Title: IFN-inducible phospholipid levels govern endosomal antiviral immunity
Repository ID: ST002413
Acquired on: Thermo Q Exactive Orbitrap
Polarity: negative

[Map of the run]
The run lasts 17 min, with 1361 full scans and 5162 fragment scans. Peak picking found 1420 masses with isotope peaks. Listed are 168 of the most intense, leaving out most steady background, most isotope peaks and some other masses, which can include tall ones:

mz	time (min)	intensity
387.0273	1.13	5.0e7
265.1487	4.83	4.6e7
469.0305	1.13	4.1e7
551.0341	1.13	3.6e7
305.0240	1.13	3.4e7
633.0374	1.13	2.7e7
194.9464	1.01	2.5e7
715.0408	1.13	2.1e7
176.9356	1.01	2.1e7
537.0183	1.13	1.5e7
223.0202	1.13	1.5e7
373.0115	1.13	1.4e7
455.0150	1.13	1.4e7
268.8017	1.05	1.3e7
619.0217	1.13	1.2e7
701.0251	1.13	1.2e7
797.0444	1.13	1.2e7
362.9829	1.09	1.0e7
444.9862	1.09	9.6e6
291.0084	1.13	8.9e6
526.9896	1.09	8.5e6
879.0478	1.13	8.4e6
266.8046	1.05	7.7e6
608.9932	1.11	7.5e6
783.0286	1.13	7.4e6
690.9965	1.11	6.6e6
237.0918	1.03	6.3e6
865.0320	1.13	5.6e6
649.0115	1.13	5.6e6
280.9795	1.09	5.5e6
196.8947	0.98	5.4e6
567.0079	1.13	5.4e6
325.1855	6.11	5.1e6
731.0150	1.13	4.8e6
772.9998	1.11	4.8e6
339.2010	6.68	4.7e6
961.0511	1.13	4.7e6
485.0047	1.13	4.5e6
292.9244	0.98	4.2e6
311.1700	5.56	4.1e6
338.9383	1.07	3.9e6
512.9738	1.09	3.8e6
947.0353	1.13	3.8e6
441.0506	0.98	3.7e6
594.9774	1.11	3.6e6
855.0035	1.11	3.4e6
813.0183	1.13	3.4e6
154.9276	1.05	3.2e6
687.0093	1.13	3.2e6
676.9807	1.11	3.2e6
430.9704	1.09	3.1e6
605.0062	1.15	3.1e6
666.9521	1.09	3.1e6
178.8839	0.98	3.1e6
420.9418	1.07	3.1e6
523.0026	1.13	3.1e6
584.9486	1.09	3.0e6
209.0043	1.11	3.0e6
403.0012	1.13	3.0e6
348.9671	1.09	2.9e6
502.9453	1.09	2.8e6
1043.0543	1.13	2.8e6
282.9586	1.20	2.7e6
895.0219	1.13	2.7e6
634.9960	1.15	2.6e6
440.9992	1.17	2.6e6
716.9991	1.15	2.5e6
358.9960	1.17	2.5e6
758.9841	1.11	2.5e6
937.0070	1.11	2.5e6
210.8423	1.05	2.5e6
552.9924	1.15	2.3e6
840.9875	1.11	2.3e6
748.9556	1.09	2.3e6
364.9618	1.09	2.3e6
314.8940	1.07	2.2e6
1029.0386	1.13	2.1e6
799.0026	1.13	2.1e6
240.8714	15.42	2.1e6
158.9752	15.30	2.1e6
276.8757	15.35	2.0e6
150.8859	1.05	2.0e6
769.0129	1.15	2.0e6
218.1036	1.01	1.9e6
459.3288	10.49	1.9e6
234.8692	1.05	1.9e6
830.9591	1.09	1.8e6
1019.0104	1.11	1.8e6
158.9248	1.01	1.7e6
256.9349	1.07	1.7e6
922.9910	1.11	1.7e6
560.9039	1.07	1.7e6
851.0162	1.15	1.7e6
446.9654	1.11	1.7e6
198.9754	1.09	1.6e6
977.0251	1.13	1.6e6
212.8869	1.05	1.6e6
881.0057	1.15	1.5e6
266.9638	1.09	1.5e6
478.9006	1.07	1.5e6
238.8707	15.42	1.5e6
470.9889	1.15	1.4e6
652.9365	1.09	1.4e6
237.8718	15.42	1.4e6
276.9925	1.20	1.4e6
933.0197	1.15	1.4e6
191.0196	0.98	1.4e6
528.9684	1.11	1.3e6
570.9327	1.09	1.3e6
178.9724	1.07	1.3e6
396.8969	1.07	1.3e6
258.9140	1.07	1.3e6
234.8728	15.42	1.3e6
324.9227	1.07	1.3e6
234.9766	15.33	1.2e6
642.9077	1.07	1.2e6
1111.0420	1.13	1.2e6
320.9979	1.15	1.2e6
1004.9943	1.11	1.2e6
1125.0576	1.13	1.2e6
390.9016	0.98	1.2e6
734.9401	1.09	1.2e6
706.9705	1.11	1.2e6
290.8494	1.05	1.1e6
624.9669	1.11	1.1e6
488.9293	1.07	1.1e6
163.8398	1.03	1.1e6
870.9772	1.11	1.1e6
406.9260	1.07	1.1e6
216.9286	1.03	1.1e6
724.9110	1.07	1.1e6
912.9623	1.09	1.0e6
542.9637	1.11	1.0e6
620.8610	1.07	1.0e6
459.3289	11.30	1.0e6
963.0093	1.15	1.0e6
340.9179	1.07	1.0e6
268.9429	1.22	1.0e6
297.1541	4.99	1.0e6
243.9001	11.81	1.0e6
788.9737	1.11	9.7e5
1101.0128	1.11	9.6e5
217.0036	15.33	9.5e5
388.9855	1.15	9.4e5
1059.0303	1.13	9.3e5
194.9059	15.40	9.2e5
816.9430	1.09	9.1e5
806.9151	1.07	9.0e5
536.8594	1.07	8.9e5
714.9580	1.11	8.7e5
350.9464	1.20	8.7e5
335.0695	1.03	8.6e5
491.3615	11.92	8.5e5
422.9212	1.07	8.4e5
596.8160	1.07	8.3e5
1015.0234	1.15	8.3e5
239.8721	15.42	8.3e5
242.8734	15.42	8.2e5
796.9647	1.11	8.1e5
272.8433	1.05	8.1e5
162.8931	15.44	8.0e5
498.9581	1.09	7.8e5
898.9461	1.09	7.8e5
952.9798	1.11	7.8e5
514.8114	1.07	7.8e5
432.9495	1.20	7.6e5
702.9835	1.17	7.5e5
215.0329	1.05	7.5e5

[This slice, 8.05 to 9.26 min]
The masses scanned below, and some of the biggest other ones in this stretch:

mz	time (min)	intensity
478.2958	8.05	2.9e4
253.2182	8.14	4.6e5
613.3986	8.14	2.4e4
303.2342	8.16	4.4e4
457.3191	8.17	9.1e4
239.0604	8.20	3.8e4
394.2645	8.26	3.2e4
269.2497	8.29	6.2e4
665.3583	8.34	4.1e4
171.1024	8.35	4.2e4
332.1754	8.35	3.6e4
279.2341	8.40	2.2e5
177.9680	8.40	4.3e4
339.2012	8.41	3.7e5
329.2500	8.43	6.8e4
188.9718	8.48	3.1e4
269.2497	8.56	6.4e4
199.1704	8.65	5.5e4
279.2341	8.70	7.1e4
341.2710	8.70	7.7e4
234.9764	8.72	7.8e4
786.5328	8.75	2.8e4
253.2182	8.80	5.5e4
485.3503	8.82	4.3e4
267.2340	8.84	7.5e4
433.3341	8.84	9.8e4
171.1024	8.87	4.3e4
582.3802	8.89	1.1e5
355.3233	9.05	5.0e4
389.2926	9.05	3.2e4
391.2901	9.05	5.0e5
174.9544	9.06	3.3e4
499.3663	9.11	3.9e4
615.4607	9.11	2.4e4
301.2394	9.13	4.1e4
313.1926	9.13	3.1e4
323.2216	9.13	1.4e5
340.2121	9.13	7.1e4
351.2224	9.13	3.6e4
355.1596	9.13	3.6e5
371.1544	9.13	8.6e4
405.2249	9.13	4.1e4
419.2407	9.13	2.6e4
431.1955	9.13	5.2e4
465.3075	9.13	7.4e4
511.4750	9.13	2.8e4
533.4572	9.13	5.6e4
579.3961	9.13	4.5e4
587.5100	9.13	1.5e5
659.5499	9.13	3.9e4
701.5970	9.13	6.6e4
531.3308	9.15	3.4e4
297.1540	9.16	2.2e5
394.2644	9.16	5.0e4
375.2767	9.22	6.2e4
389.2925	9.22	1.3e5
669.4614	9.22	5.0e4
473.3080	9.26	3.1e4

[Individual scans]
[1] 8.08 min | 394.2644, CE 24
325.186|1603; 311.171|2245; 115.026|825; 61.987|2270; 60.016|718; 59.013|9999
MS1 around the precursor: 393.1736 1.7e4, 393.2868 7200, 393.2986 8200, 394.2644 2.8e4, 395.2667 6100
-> Candidate ion formulas, none certain: C19H40NO5S-, score 0.41.

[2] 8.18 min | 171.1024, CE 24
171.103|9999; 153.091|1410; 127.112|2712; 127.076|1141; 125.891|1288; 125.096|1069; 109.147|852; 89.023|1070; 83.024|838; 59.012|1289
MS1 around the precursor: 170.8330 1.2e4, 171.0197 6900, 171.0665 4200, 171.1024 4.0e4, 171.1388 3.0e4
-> Composition C9H15O3-; not identified further.
Fragment ions:
171.103: C9H15O3- precursor
153.091: C9H13O2- (loss of H2O)
127.112: C8H15O- (loss of CO2)
127.076: C7H11O2- (loss of C2H4O)
125.096: C8H13O- (loss of CH2O2)
89.023: C3H5O3- (loss of C6H10)

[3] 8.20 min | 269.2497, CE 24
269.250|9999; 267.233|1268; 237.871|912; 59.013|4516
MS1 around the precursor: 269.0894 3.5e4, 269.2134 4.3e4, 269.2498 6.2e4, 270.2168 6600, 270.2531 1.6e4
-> C17H33O2-; most likely C17H34O2 as [M-H]-. No structure assigned.
Fragment ions:
269.250: C17H33O2- precursor
59.013: C2H3O2-
Structure candidates for C17H34O2 [M-H]-, most likely first:
17-hydroxyheptadecanal, O=CCCCCCCCCCCCCCCCCO: 0.09
heptadec-8-ene-1,2-diol, CCCCCCCCC=CCCCCCC(O)CO: 0.05
something else: 0.86

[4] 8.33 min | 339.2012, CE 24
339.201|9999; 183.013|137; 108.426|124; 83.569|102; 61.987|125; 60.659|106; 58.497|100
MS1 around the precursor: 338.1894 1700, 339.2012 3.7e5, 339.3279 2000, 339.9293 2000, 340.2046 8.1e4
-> Tentative composition C19H31O3S-.

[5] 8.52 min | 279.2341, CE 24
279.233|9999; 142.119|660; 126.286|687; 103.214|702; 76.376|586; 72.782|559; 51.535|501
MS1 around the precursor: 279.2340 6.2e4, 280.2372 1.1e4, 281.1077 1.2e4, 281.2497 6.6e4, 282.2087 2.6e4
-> Composition C18H31O2-; not identified further. A better scan would help confirm this.

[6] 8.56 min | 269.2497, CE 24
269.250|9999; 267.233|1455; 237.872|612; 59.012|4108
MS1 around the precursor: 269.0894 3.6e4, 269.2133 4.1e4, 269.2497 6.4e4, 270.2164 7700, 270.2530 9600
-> C17H33O2-; most likely C17H34O2 as [M-H]-. No structure assigned.
Fragment ions:
269.250: C17H33O2- precursor
59.012: C2H3O2-
Structure candidates for C17H34O2 [M-H]-, most likely first:
17-hydroxyheptadecanal, O=CCCCCCCCCCCCCCCCCO: 0.09
heptadec-8-ene-1,2-diol, CCCCCCCCC=CCCCCCC(O)CO: 0.05
something else: 0.86

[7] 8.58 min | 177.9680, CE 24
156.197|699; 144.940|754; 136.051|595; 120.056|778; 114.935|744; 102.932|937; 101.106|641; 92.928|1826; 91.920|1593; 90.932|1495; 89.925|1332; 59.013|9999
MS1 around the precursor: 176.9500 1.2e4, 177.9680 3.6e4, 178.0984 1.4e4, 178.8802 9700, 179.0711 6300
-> Reads as inorganic or metal-containing ion.

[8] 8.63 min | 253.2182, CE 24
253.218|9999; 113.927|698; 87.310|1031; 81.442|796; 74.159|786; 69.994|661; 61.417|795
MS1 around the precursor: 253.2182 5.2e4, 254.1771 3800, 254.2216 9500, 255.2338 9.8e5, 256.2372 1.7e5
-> Tentative composition C16H29O2-. A better scan would help confirm this.

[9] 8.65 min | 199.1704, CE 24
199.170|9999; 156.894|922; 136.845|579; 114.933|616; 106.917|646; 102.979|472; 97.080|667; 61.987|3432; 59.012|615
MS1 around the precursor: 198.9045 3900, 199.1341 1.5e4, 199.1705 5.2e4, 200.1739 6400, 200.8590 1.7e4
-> Tentative composition C12H23O2-. A better scan would help confirm this.

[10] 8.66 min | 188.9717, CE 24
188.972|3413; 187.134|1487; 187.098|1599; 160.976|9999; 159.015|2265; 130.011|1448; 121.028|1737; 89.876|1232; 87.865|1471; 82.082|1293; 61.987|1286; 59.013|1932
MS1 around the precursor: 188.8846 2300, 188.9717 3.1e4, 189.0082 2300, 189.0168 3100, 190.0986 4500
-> Neutral losses: CO to 160.976.

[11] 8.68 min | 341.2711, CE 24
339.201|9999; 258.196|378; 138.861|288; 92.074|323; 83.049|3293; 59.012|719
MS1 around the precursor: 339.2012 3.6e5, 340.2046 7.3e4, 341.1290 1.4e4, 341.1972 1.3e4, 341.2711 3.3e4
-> Tentative composition C20H37O4-. Much of the strong signal is not assigned to this ion. The spectrum may be mixed.

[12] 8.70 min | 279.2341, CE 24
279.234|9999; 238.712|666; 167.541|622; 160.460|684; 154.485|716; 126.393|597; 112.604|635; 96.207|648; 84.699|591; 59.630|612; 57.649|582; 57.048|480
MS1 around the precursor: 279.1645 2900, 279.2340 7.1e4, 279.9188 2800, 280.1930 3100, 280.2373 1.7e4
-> Composition C18H31O2-; not identified further. A better scan would help confirm this.

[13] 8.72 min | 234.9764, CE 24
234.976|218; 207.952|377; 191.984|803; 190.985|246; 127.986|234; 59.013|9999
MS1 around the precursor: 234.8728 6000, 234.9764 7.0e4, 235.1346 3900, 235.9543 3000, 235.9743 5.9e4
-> Candidate ion formulas, none certain: C6H4ClN2O6-, score 0.40.

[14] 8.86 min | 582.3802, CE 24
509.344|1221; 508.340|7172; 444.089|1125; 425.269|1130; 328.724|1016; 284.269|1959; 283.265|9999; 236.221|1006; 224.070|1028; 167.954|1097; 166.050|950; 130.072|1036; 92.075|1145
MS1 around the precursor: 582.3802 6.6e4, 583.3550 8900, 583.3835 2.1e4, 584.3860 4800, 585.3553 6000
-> C26H54NO7P, [M+CH3COO]-: LPC 18:0 or an isomer (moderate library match). (lysophosphatidylcholine).
Fragment ions:
508.340: C25H51NO7P- (loss of C3H6O2)
283.265: C18H35O2-
224.070: C7H15NO5P-

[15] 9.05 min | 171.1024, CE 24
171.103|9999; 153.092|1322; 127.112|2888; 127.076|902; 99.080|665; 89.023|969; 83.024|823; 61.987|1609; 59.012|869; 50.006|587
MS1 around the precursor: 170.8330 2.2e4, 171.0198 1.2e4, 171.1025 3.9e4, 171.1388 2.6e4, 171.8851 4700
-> Composition C9H15O3-; not identified further.
Fragment ions:
171.103: C9H15O3- precursor
153.092: C9H13O2- (loss of H2O)
127.112: C8H15O- (loss of CO2)
127.076: C7H11O2- (loss of C2H4O)
99.080: C6H11O- (loss of C3H4O2)
59.012: C2H3O2- (loss of C7H12O)

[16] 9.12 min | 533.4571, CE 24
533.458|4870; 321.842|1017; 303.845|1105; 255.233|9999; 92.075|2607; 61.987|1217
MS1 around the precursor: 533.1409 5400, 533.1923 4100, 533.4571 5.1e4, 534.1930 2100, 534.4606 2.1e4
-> Composition C32H62NaO4-; not identified further. This ion alone may not settle the call.
Fragment ions:
533.458: C32H62NaO4- precursor
255.233: C16H31O2-

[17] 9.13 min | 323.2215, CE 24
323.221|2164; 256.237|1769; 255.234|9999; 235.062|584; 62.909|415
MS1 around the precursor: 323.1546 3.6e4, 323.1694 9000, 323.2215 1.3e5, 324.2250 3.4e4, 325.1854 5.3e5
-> Composition C17H32NaO4-; not identified further. This ion alone may not settle the call.
Fragment ions:
323.221: C17H32NaO4- precursor
255.234: C16H31O2- (loss of CHNaO2)

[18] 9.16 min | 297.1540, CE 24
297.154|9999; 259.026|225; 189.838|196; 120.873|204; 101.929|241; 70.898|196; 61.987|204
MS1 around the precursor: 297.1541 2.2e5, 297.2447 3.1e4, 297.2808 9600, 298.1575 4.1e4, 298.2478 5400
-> Composition C16H25O3S-; not identified further. A better scan would help confirm this.

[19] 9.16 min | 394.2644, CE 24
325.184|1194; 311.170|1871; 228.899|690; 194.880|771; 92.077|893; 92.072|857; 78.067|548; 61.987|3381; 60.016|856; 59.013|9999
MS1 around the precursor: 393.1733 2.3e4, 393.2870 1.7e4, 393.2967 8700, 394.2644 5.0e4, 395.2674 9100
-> Candidate ion formulas, none certain: C19H40NO5S-, score 0.21.

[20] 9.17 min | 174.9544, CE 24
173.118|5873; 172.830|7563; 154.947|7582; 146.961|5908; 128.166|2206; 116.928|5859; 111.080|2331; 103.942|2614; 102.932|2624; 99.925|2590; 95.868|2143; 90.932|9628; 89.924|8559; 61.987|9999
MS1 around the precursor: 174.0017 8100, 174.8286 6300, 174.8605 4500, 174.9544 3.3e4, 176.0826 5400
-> Reads as inorganic or metal-containing ion.

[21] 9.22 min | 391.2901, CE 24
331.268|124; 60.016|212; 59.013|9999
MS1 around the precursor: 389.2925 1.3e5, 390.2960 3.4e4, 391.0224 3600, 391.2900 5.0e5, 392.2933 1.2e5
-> Tentative composition C21H41O6-. What was isolated is the M+2 isotope of that ion.

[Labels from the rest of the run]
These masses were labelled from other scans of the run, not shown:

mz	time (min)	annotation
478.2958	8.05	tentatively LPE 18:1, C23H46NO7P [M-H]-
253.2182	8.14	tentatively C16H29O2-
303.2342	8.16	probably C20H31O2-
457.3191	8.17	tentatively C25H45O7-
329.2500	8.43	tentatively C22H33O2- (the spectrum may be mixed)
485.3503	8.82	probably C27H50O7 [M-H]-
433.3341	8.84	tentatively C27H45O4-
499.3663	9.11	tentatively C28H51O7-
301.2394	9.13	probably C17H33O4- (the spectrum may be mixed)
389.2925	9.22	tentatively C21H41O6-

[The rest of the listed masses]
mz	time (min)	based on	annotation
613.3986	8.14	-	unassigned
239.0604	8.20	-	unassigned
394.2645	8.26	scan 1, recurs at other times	unassigned (perhaps background, or a peak's tail)
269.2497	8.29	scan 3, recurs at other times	probably C17H34O2 [M-H]- (perhaps background, or a peak's tail)
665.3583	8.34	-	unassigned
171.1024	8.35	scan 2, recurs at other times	C9H15O3- (perhaps background, or a peak's tail)
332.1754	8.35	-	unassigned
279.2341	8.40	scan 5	probably C18H31O2-
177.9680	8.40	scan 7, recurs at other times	probably an inorganic or metal-containing ion (perhaps background, or a peak's tail)
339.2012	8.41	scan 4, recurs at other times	tentatively C19H31O3S- (perhaps background, or a peak's tail)
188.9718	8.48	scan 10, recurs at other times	unassigned (perhaps background, or a peak's tail)
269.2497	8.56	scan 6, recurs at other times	probably C17H34O2 [M-H]- (perhaps background, or a peak's tail)
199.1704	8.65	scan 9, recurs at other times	tentatively C12H23O2- (perhaps background, or a peak's tail)
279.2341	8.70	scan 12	probably C18H31O2-
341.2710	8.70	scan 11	tentatively C20H37O4- (the spectrum may be mixed)
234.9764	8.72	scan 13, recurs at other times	unassigned (perhaps background, or a peak's tail)
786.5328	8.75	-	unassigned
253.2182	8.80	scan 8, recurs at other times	tentatively C16H29O2- (perhaps background, or a peak's tail)
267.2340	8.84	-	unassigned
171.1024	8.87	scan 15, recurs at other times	C9H15O3- (perhaps background, or a peak's tail)
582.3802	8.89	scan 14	tentatively LPC 18:0 or an isomer, C26H54NO7P [M+CH3COO]-
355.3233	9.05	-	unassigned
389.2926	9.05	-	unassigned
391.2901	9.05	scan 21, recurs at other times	perhaps an isotope peak of C21H41O6- (perhaps background, or a peak's tail)
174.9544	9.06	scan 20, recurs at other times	probably an inorganic or metal-containing ion (perhaps background, or a peak's tail)
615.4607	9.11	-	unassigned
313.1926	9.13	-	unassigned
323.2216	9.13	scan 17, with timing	probably [M-H+HCOONa]- of the molecule that gives 301.2394 (C16H32O2)
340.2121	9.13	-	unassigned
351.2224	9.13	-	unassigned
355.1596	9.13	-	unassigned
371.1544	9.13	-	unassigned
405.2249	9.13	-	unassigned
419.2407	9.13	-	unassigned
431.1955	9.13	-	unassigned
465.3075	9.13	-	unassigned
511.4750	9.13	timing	probably [2M-H]- of the molecule that gives 301.2394 (C16H32O2)
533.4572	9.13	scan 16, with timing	probably [2M+Na-2H]- of the molecule that gives 301.2394 (C16H32O2)
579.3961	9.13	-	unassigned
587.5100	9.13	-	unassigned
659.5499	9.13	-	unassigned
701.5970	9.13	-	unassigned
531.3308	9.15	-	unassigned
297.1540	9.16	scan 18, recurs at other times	probably C16H25O3S- (perhaps background, or a peak's tail)
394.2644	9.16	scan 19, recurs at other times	unassigned (perhaps background, or a peak's tail)
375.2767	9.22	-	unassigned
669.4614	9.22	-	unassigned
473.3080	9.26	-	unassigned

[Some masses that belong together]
- At 9.13 min, 4 masses probably come from one molecule, C16H32O2: 301.2394 [M+HCOO]-, 323.2216 [M-H+HCOONa]-, 511.4750 [2M-H]- and 533.4572 [2M+Na-2H]-.